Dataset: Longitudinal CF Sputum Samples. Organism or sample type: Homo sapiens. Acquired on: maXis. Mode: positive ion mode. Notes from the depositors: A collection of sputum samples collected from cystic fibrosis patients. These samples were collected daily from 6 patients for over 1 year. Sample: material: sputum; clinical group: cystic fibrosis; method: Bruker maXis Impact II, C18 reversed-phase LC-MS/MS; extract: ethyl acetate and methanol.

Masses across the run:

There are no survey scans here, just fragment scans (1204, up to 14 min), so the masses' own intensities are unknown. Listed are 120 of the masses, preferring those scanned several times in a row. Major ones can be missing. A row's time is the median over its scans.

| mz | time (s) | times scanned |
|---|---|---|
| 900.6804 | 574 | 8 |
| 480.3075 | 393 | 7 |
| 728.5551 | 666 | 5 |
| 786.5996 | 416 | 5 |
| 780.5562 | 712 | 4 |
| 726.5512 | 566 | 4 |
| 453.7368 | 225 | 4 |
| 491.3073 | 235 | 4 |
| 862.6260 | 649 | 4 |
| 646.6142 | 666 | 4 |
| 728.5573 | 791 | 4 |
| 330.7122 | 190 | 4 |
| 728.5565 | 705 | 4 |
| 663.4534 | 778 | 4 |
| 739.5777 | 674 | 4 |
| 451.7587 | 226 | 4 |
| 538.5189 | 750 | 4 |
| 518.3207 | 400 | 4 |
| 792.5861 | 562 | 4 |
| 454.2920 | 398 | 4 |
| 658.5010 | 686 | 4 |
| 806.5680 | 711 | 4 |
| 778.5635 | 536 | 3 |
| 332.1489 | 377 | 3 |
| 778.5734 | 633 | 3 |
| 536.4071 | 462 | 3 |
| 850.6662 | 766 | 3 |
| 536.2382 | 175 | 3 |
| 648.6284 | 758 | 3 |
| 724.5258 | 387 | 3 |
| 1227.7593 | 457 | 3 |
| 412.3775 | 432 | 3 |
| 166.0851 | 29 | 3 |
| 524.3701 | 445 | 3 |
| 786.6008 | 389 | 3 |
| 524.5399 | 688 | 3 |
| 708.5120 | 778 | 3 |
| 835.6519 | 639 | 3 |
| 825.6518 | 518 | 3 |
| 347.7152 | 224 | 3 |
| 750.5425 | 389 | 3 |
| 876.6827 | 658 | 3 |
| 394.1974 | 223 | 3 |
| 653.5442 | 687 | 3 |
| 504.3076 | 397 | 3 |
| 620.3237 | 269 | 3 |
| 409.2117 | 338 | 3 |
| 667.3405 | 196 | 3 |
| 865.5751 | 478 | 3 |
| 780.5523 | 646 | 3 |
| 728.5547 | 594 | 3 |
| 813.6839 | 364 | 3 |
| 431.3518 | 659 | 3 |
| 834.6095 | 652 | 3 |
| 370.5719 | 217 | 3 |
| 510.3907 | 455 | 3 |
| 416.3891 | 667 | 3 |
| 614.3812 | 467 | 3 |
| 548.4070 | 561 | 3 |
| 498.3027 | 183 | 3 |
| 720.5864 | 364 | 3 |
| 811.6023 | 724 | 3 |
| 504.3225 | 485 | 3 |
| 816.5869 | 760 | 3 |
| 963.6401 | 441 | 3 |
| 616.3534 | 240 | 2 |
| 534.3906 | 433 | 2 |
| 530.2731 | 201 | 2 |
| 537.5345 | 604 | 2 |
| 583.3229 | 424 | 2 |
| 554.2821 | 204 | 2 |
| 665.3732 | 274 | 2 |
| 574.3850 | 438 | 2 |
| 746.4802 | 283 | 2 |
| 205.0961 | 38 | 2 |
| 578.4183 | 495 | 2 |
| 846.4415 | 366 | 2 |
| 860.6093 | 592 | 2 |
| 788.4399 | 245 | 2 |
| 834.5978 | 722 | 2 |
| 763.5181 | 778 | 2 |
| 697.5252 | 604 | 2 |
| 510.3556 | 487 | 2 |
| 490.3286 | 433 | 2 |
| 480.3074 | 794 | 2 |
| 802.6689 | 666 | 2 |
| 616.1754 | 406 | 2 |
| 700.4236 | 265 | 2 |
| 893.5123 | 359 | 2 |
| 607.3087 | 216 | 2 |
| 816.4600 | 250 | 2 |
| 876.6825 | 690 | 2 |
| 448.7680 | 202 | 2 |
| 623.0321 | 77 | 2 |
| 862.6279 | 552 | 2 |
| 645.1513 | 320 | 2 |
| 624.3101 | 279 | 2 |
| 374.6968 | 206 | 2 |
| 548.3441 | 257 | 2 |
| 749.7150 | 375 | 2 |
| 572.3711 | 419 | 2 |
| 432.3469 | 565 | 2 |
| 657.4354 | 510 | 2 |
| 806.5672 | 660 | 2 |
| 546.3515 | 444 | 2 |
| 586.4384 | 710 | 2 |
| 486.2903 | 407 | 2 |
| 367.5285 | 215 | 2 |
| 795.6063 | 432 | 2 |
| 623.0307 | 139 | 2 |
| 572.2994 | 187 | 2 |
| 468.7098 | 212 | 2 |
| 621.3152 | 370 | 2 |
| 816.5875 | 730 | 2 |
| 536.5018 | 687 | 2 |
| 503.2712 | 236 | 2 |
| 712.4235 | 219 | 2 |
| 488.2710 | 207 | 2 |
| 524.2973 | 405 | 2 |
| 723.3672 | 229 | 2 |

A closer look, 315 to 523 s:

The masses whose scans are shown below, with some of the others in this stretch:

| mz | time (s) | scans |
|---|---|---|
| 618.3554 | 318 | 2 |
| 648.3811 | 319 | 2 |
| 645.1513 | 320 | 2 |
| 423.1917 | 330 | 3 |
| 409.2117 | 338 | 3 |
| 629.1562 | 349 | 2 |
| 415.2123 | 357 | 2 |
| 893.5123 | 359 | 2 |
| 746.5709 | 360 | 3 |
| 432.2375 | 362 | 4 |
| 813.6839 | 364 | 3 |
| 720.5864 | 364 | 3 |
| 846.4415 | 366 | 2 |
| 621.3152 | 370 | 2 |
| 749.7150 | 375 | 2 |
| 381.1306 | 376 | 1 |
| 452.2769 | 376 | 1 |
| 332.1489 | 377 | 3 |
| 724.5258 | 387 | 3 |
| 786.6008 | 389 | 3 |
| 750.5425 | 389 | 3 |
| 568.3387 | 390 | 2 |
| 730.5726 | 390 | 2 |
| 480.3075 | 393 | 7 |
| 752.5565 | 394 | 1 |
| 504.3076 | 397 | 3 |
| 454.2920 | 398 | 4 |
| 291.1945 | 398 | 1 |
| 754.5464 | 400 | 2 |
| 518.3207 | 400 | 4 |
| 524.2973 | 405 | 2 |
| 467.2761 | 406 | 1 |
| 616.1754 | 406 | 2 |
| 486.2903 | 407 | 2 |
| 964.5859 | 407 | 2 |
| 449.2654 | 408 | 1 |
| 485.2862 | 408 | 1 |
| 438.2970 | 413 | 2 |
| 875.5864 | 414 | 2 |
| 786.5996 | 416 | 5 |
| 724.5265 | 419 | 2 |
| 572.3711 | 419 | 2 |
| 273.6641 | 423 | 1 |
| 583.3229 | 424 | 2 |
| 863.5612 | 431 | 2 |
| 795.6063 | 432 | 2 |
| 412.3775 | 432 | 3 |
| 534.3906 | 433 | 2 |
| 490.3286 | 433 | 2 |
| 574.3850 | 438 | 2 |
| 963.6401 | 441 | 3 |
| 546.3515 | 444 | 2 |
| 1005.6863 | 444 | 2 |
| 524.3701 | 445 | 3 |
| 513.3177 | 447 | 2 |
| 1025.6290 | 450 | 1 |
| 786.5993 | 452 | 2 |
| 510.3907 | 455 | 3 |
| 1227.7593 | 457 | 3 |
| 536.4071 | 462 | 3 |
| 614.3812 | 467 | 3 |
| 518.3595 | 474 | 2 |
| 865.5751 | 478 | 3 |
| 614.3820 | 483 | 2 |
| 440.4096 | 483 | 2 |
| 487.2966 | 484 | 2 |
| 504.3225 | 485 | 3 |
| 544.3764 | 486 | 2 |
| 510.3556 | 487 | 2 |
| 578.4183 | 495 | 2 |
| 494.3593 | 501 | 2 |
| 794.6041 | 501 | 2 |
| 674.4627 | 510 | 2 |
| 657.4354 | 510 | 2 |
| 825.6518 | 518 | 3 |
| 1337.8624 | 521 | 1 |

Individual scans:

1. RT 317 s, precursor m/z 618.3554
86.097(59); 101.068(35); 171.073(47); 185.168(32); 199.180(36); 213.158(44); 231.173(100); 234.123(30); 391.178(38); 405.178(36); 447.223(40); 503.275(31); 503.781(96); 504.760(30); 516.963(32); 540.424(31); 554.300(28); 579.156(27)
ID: Unassigned.

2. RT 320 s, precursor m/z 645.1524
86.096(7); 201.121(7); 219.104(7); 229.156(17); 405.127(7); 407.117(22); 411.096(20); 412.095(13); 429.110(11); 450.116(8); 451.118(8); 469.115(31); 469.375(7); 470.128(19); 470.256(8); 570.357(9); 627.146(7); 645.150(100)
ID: Best formula C22H25FN8O14 as [M+H]+; not identified further.
Peaks: 86.096 = C5H12N+ | 645.150 = precursor

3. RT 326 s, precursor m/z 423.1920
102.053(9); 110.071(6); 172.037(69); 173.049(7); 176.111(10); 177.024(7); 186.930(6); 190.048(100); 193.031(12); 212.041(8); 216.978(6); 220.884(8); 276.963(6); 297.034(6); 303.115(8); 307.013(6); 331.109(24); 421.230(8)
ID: Best ion formula, uncertain: C24H27N2O5+. A better scan would help confirm this. Estimated probability 0.71.
Peaks: 102.053 = C4H8NO2+ | 172.037 = C10H6NO2+ | 190.048 = C10H8NO3+

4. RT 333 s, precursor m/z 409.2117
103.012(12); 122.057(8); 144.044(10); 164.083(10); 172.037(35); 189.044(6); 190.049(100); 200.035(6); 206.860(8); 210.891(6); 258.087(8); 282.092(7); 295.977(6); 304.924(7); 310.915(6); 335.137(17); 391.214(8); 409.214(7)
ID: Best ion formula, uncertain: C24H29N2O4+. Estimated probability 0.79.
Ranked candidates for C24H28N2O4 [M+H]+: 0.11 CC(NC(=O)COC(=O)c1cc(=O)[nH]c2ccccc12)C12CC3CC(CC(C3)C1)C2 | 0.89 other
Peaks: 103.012 = C2H3N2O3+ | 144.044 = C9H6NO+ | 172.037 = C10H6NO2+ | 190.049 = C10H8NO3+ | 335.137 = C20H19N2O3+ | 409.214 = precursor

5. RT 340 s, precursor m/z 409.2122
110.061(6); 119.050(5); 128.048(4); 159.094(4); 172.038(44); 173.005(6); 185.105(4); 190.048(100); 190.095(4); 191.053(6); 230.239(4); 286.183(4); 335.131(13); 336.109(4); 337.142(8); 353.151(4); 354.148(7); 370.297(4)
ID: Best ion formula, uncertain: C24H29N2O4+. A better scan would help confirm this. Estimated probability 0.69.
Peaks: 128.048 = C9H6N+ | 172.038 = C10H6NO2+ | 190.048 = C10H8NO3+ | 337.142 = C21H21O4+

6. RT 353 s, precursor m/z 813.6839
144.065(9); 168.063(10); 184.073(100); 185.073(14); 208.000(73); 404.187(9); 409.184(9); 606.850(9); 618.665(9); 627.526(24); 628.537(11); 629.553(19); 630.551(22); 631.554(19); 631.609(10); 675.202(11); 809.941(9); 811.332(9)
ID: Level 3: SM 42:2;O2 | C47H93N2O6P | [M+H]+.
Peaks: 144.065 = C6H10NO3+ | 628.537 = C37H75NO4P+

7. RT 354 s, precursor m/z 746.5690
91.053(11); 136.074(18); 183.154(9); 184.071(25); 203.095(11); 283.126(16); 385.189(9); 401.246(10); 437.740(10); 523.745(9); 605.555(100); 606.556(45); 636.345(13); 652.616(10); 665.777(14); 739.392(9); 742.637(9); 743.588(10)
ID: Ion formula C41H81NO8P+; adduct and structure open.

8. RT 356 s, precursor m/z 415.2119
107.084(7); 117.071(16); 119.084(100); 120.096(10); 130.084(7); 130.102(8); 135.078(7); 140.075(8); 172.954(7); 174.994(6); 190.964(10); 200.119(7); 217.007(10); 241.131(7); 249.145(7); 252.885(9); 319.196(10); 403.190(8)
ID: Likely formula C24H30O6 ([M+H]+, ion C24H31O6+). A better scan would help confirm this. Estimated probability 0.75.
Peaks: 107.084 = C8H11+ | 119.084 = C9H11+

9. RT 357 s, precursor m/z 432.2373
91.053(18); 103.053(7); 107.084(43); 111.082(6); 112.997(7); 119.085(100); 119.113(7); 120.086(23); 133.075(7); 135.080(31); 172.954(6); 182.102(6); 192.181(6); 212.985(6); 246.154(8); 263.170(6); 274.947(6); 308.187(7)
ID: Appears at about the same time as scan 8, and the two masses fit one molecule, C24H30O6, as [M+H]+ there and [M+NH4]+ here. So this ion is probably C24H34NO6+.
Peaks: 91.053 = C7H7+ | 103.053 = C8H7+ | 107.084 = C8H11+ | 119.085 = C9H11+ | 135.080 = C9H11O+

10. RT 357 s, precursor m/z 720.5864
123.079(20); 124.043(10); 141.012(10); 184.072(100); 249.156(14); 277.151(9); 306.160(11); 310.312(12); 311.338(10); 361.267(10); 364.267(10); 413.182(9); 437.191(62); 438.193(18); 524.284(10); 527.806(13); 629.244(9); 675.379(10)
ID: [M+H]+ of PC O-32:0, C40H82NO7P (rule-based lipid annotation). Sum composition; the individual chains are not resolved.
Peaks: 123.079 = C8H11O+

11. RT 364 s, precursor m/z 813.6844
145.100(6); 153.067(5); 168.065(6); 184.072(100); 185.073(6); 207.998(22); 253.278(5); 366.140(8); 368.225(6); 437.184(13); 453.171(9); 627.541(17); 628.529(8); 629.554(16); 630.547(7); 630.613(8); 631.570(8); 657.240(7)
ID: Fragments are those of a sphingomyelin. Mass fits SM 42:2;O2, C47H93N2O6P, as [M+H]+. Only the total of carbons and double bonds is known.
Peaks: 145.100 = C11H13+ | 153.067 = C5H14O3P+ | 168.065 = C8H10NO3+ | 627.541 = C38H76O4P+ | 630.613 = C42H80NO2+

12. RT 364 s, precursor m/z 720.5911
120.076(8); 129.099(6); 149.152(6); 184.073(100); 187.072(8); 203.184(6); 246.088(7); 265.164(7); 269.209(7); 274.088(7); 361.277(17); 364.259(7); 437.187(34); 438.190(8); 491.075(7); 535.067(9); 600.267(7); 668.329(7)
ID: [M+H]+ of PC O-32:0, C40H82NO7P (rule-based lipid annotation). Sum composition; the individual chains are not resolved.
Peaks: 187.072 = C5H16O5P+ | 246.088 = C10H17NO4P+ | 269.209 = C16H29O3+ | 364.259 = C18H39NO4P+

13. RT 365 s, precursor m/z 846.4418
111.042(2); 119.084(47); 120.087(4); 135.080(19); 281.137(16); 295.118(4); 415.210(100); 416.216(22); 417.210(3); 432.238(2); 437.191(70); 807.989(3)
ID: Tentatively Austinoneol, C=C1C2(C)CC3=C(C)C4(C=CC(=O)OC4(C)C)CCC3(C)C1(C(=O)OC)C(=O)C2O or a related isomer (C24H30O6, [2M+NH4]+). Another ion of the same compound would help confirm this. Estimated probability 0.51.
Peaks: 119.084 = C9H11+ | 135.080 = C9H11O+ | 281.137 = C15H21O5+ | 415.210 = C27H29NO3+• | 437.191 = C26H29O6+

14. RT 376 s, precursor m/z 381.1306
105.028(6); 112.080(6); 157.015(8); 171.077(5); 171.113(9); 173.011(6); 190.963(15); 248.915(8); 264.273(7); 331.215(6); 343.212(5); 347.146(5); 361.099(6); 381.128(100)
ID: Best ion formula, uncertain: C20H22NaO6+. A better scan would help confirm this.

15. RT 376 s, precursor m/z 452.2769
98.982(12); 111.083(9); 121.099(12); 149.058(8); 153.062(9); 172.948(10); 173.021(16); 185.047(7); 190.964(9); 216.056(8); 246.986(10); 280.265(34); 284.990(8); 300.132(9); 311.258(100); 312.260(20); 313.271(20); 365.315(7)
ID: Ion formula C21H43NO7P+; adduct and structure open.

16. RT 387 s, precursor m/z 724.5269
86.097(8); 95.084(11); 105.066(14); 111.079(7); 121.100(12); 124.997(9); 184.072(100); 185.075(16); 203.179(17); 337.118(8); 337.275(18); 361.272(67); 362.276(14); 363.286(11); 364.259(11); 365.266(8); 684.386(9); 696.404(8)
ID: Ion formula C41H75NO7P+; adduct and structure open. Estimated probability 0.97. Class: Glycerophospholipids.
Peaks: 95.084 = C7H11+ | 111.079 = C7H11O+ | 121.100 = C9H13+ | 203.179 = C15H23+ | 337.118 = C17H22O5P+ | 337.275 = C24H35N+• | 361.272 = C23H37O3+ | 363.286 = C23H39O3+ | 364.259 = C18H39NO4P+ | 365.266 = C22H37O4+

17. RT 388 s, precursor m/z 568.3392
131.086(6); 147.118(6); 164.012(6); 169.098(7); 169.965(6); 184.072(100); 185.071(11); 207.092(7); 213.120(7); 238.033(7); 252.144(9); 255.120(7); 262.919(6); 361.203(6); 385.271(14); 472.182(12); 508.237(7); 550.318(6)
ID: Ion formula C30H51NO7P+; adduct and structure open. Estimated probability 0.97. Class: Glycerophospholipids.
Peaks: 169.098 = C6H18O3P+ | 385.271 = C25H37O3+

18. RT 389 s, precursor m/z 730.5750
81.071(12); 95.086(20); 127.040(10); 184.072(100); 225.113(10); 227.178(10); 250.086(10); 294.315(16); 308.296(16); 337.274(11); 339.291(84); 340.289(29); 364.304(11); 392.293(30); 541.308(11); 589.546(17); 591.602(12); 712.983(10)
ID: Best ion formula, uncertain: C41H81NO7P+. Estimated probability 0.61. Class: Glycerophospholipids.
Peaks: 127.040 = C9H5N+• | 225.113 = C15H15NO+• | 227.178 = C17H23+ | 337.274 = C24H35N+• | 339.291 = C24H37N+• | 392.293 = C27H38NO+ | 591.602 = C40H79O2+

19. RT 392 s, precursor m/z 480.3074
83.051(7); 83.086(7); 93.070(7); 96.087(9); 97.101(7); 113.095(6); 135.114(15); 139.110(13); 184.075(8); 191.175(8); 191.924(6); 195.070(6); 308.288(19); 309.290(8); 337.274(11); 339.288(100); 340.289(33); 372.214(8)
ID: Ion formula C23H47NO7P+; adduct and structure open. Estimated probability 0.99. Class: Glycerophospholipids.
Peaks: 83.086 = C6H11+ | 93.070 = C7H9+ | 97.101 = C7H13+ | 113.095 = C7H13O+ | 139.110 = C9H15O+ | 339.288 = C21H39O3+

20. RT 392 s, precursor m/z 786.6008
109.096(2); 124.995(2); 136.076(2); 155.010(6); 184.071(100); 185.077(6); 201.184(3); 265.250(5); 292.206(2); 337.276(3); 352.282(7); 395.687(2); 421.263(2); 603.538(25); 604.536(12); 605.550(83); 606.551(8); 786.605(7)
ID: Lipid: PC 36:2 (C44H84NO8P, [M+H]+). Only the total of carbons and double bonds is known.
Peaks: 155.010 = C3H8O5P+ | 265.250 = C18H33O+ | 352.282 = C21H38NO3+ | 604.536 = C35H75NO4P+ | 605.550 = C42H71NO+• | 786.605 = precursor

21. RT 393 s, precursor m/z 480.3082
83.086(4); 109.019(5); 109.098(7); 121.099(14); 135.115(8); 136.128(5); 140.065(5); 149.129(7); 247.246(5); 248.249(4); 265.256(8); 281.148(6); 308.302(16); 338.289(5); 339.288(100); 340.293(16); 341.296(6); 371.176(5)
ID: Lipid: LPE 18:1 (C23H46NO7P, [M+H]+). The chain is known only by its carbons and double bonds.
Peaks: 339.288 = C21H39O3+

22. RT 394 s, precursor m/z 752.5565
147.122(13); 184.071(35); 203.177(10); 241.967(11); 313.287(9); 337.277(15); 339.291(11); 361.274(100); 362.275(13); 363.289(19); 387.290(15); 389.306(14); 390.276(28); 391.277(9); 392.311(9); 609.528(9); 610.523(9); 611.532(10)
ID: Ion formula C43H79NO7P+; adduct and structure open. Estimated probability 0.90. Class: Glycerophospholipids.
Peaks: 203.177 = C15H23+ | 313.287 = C23H37+ | 339.291 = C24H37N+• | 361.274 = C26H35N+• | 363.289 = C26H37N+• | 387.290 = C28H37N+• | 389.306 = C28H39N+• | 390.276 = C27H36NO+

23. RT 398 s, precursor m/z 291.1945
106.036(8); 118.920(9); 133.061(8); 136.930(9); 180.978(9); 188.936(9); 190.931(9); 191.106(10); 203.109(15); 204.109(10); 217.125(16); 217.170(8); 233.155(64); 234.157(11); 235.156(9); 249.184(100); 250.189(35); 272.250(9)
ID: Best ion formula, uncertain: C18H27O3+. A better scan would help confirm this.

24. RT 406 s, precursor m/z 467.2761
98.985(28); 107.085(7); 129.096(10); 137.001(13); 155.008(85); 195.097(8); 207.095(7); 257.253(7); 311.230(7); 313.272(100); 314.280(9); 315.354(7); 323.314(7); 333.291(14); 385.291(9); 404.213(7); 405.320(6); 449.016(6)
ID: Best ion formula, uncertain: C22H44O8P+. A better scan would help confirm this.

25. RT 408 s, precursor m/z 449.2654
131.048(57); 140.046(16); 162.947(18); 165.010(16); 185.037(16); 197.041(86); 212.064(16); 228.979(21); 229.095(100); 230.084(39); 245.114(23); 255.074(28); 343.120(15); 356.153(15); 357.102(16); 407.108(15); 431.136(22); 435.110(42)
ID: Best ion formula, uncertain: C22H42O7P+. Another ion of the same compound would help confirm this. Much of the strong signal is not assigned to this ion.

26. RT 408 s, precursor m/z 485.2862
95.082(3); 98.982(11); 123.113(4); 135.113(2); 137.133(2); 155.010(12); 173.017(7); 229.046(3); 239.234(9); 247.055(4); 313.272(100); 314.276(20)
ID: A weak lead: LPG 16:0, C22H45O9P, [M+H]+. A better scan would help confirm this. Estimated probability 0.53.
Peaks: 155.010 = C3H8O5P+ | 313.272 = C19H37O3+

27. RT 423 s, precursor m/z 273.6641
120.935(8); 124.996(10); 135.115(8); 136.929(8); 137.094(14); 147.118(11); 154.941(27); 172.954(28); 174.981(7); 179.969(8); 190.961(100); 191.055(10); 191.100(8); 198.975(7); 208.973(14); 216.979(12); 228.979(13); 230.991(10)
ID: Reads as inorganic or metal-containing ion. Estimated probability 0.65.

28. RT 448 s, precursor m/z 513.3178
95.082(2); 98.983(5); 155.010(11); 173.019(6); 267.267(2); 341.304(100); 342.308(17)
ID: A weak lead: LPG 18:0, C24H49O9P, [M+H]+. Estimated probability 0.64.
Peaks: 98.983 = H4O4P+ | 155.010 = C3H8O5P+ | 173.019 = C3H10O6P+ | 341.304 = C21H41O3+

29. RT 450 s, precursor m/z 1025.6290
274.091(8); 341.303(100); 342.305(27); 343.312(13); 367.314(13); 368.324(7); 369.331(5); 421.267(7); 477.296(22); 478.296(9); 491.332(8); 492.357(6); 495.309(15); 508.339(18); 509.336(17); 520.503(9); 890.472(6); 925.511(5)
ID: Elutes with scan 28, and the two masses fit one molecule, C24H49O9P, as [M+H]+ there and [2M+H]+ here. A weak lead: LPG 18:0, C24H49O9P, [2M+H]+. Another ion of the same compound would help confirm this. Estimated probability 0.67.
Peaks: 341.303 = C21H41O3+ | 421.267 = C21H42O6P+ | 477.296 = C31H41O4+ | 491.332 = C29H47O6+ | 495.309 = C31H43O5+

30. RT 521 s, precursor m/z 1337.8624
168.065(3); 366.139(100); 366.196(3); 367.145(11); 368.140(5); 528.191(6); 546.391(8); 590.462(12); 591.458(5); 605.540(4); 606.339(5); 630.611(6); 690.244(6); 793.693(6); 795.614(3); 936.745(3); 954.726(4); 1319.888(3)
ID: Best ion formula, uncertain: C68H125N2O23+. Estimated probability 0.58.
Ranked candidates for C68H124N2O23 [M+H]+: 0.14 GA1 d18:1/24:1, CCCCCCCCC=CCCCCCCCCCCCCCC(=O)NC(COC1OC(CO)C(OC2OC(CO)C(OC3OC(CO)C(O)C(OC4OC(CO)C(O)C(O)C4O)C3NC(C)=O)C(O)C2O)C(O)C1O)C(O)C=CCCCCCCCCCCCCC | 0.11 Gb4Cer d18:1/24:1, CCCCCCCCC=CCCCCCCCCCCCCCC(=O)NC(COC1OC(CO)C(OC2OC(CO)C(OC3OC(CO)C(O)C(OC4OC(CO)C(O)C(O)C4NC(C)=O)C3O)C(O)C2O)C(O)C1O)C(O)C=CCCCCCCCCCCCCC | 0.07 GA1 d20:0/22:2, CCCCCC=CCC=CCCCCCCCCCCCC(=O)NC(COC1OC(CO)C(OC2OC(CO)C(OC3OC(CO)C(O)C(OC4OC(CO)C(O)C(O)C4O)C3NC(C)=O)C(O)C2O)C(O)C1O)C(O)CCCCCCCCCCCCCCCCC | 0.05 GA1 d20:1/22:1, CCCCCCCCC=CCCCCCCCCCCCC(=O)NC(COC1OC(CO)C(OC2OC(CO)C(OC3OC(CO)C(O)C(OC4OC(CO)C(O)C(O)C4O)C3NC(C)=O)C(O)C2O)C(O)C1O)C(O)C=CCCCCCCCCCCCCCCC | 0.03 iGb4Cer d18:1/24:1, CCCCCCCCC=CCCCCCCCCCCCCCC(=O)NC(COC1OC(CO)C(OC2OC(CO)C(O)C(OC3OC(CO)C(O)C(OC4OC(CO)C(O)C(O)C4NC(C)=O)C3O)C2O)C(O)C1O)C(O)C=CCCCCCCCCCCCCC | 0.60 other
Peaks: 366.139 = C17H22N2O7+• | 368.140 = C28H18N+

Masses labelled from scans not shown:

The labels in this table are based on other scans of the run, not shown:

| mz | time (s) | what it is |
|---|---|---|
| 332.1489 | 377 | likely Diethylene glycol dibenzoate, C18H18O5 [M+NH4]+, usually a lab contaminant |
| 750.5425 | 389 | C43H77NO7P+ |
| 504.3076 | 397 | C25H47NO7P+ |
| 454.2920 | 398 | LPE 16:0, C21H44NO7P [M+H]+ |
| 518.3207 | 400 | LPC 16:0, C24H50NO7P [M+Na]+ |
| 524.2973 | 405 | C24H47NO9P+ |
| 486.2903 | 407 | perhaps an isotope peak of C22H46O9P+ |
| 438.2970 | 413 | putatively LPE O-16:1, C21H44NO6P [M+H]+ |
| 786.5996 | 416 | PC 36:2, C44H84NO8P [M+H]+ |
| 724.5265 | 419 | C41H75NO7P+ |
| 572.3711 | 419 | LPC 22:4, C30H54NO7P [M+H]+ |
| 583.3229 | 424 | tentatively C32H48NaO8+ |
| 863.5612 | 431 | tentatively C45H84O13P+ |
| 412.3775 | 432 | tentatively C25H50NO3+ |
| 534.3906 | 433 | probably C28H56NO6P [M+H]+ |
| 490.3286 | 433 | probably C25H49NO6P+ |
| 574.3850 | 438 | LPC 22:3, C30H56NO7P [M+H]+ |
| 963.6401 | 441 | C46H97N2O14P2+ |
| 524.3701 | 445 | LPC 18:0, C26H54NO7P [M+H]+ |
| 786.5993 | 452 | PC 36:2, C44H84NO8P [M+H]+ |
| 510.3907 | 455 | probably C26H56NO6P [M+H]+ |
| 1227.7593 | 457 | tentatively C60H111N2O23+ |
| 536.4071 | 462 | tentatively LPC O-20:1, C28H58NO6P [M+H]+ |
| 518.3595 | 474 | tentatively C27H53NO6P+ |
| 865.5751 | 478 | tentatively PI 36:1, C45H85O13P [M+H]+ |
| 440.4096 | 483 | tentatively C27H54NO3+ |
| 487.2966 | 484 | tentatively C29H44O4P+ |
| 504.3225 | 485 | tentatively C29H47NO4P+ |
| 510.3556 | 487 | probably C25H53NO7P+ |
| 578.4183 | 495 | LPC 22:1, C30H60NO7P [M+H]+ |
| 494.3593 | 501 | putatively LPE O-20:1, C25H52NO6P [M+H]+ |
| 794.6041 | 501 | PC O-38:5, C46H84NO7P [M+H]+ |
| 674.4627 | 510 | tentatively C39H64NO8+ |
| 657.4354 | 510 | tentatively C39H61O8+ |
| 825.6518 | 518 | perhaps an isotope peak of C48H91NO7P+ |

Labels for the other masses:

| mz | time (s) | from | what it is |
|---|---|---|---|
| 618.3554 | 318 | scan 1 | unknown |
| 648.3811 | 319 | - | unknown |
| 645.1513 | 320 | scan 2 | probably C22H25FN8O14 [M+H]+ |
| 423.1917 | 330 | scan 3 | tentatively C24H27N2O5+ |
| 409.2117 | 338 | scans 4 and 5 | tentatively C24H29N2O4+ |
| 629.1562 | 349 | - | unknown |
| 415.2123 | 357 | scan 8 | probably C24H30O6 [M+H]+ |
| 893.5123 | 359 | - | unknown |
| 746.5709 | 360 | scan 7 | probably C41H81NO8P+ |
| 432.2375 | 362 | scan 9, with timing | probably [M+NH4]+ of the molecule that gives 846.4415 (tentatively Austinoneol or an isomer) |
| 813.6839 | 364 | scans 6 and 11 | SM 42:2;O2, C47H93N2O6P [M+H]+ |
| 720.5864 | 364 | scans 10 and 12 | PC O-32:0, C40H82NO7P [M+H]+ |
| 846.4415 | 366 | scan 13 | tentatively Austinoneol or an isomer, C24H30O6 [2M+NH4]+ |
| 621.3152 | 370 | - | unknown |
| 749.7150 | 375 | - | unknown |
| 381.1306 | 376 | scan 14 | tentatively C20H22NaO6+ |
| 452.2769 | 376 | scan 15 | probably C21H43NO7P+ |
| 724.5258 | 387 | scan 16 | C41H75NO7P+ |
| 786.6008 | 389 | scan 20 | PC 36:2, C44H84NO8P [M+H]+ |
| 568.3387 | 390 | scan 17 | C30H51NO7P+ |
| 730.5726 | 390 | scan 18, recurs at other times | tentatively C41H81NO7P+ (perhaps background, or a peak's tail) |
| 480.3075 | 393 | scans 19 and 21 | LPE 18:1, C23H46NO7P [M+H]+ |
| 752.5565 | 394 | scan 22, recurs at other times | C43H79NO7P+ (perhaps background, or a peak's tail) |
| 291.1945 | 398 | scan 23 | tentatively C18H27O3+ |
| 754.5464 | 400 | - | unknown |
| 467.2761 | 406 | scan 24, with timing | probably [M+H-H2O]+ of the molecule that gives 485.2862 (tentatively LPG 16:0) |
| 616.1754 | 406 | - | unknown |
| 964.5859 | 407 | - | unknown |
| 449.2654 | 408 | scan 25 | tentatively C22H42O7P+ (the spectrum may be mixed) |
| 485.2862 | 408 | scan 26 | tentatively LPG 16:0, C22H45O9P [M+H]+ |
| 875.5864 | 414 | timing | probably [2M+H]+ of the molecule that gives 438.2970 (putatively LPE O-16:1) |
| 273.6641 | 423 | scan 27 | probably an inorganic or metal-containing ion |
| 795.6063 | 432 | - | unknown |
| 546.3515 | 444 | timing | probably [M+Na]+ of the molecule that gives 524.3701 (LPC 18:0) |
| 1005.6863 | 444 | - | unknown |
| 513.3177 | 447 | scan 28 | tentatively LPG 18:0, C24H49O9P [M+H]+ |
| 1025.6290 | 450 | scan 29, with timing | probably [2M+H]+ of the molecule that gives 513.3177 (tentatively LPG 18:0) |
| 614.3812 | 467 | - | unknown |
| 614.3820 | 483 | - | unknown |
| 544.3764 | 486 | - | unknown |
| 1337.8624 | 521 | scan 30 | tentatively C68H125N2O23+ |

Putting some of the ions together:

- At 366 s, 2 masses probably come from one molecule, tentatively Austinoneol or an isomer (C24H30O6): 846.4415 [2M+NH4]+ and 432.2375 [M+NH4]+.
- At 408 s, 2 masses probably come from one molecule, tentatively LPG 16:0 (C22H45O9P): 485.2862 [M+H]+ and 467.2761 [M+H-H2O]+.
- At 413 s, 2 masses probably come from one molecule, putatively LPE O-16:1 (C21H44NO6P): 438.2970 [M+H]+ and 875.5864 [2M+H]+.
- At 445 s, 2 masses probably come from one molecule, LPC 18:0 (C26H54NO7P): 524.3701 [M+H]+ and 546.3515 [M+Na]+.
- At 447 s, 2 masses probably come from one molecule, tentatively LPG 18:0 (C24H49O9P): 513.3177 [M+H]+ and 1025.6290 [2M+H]+.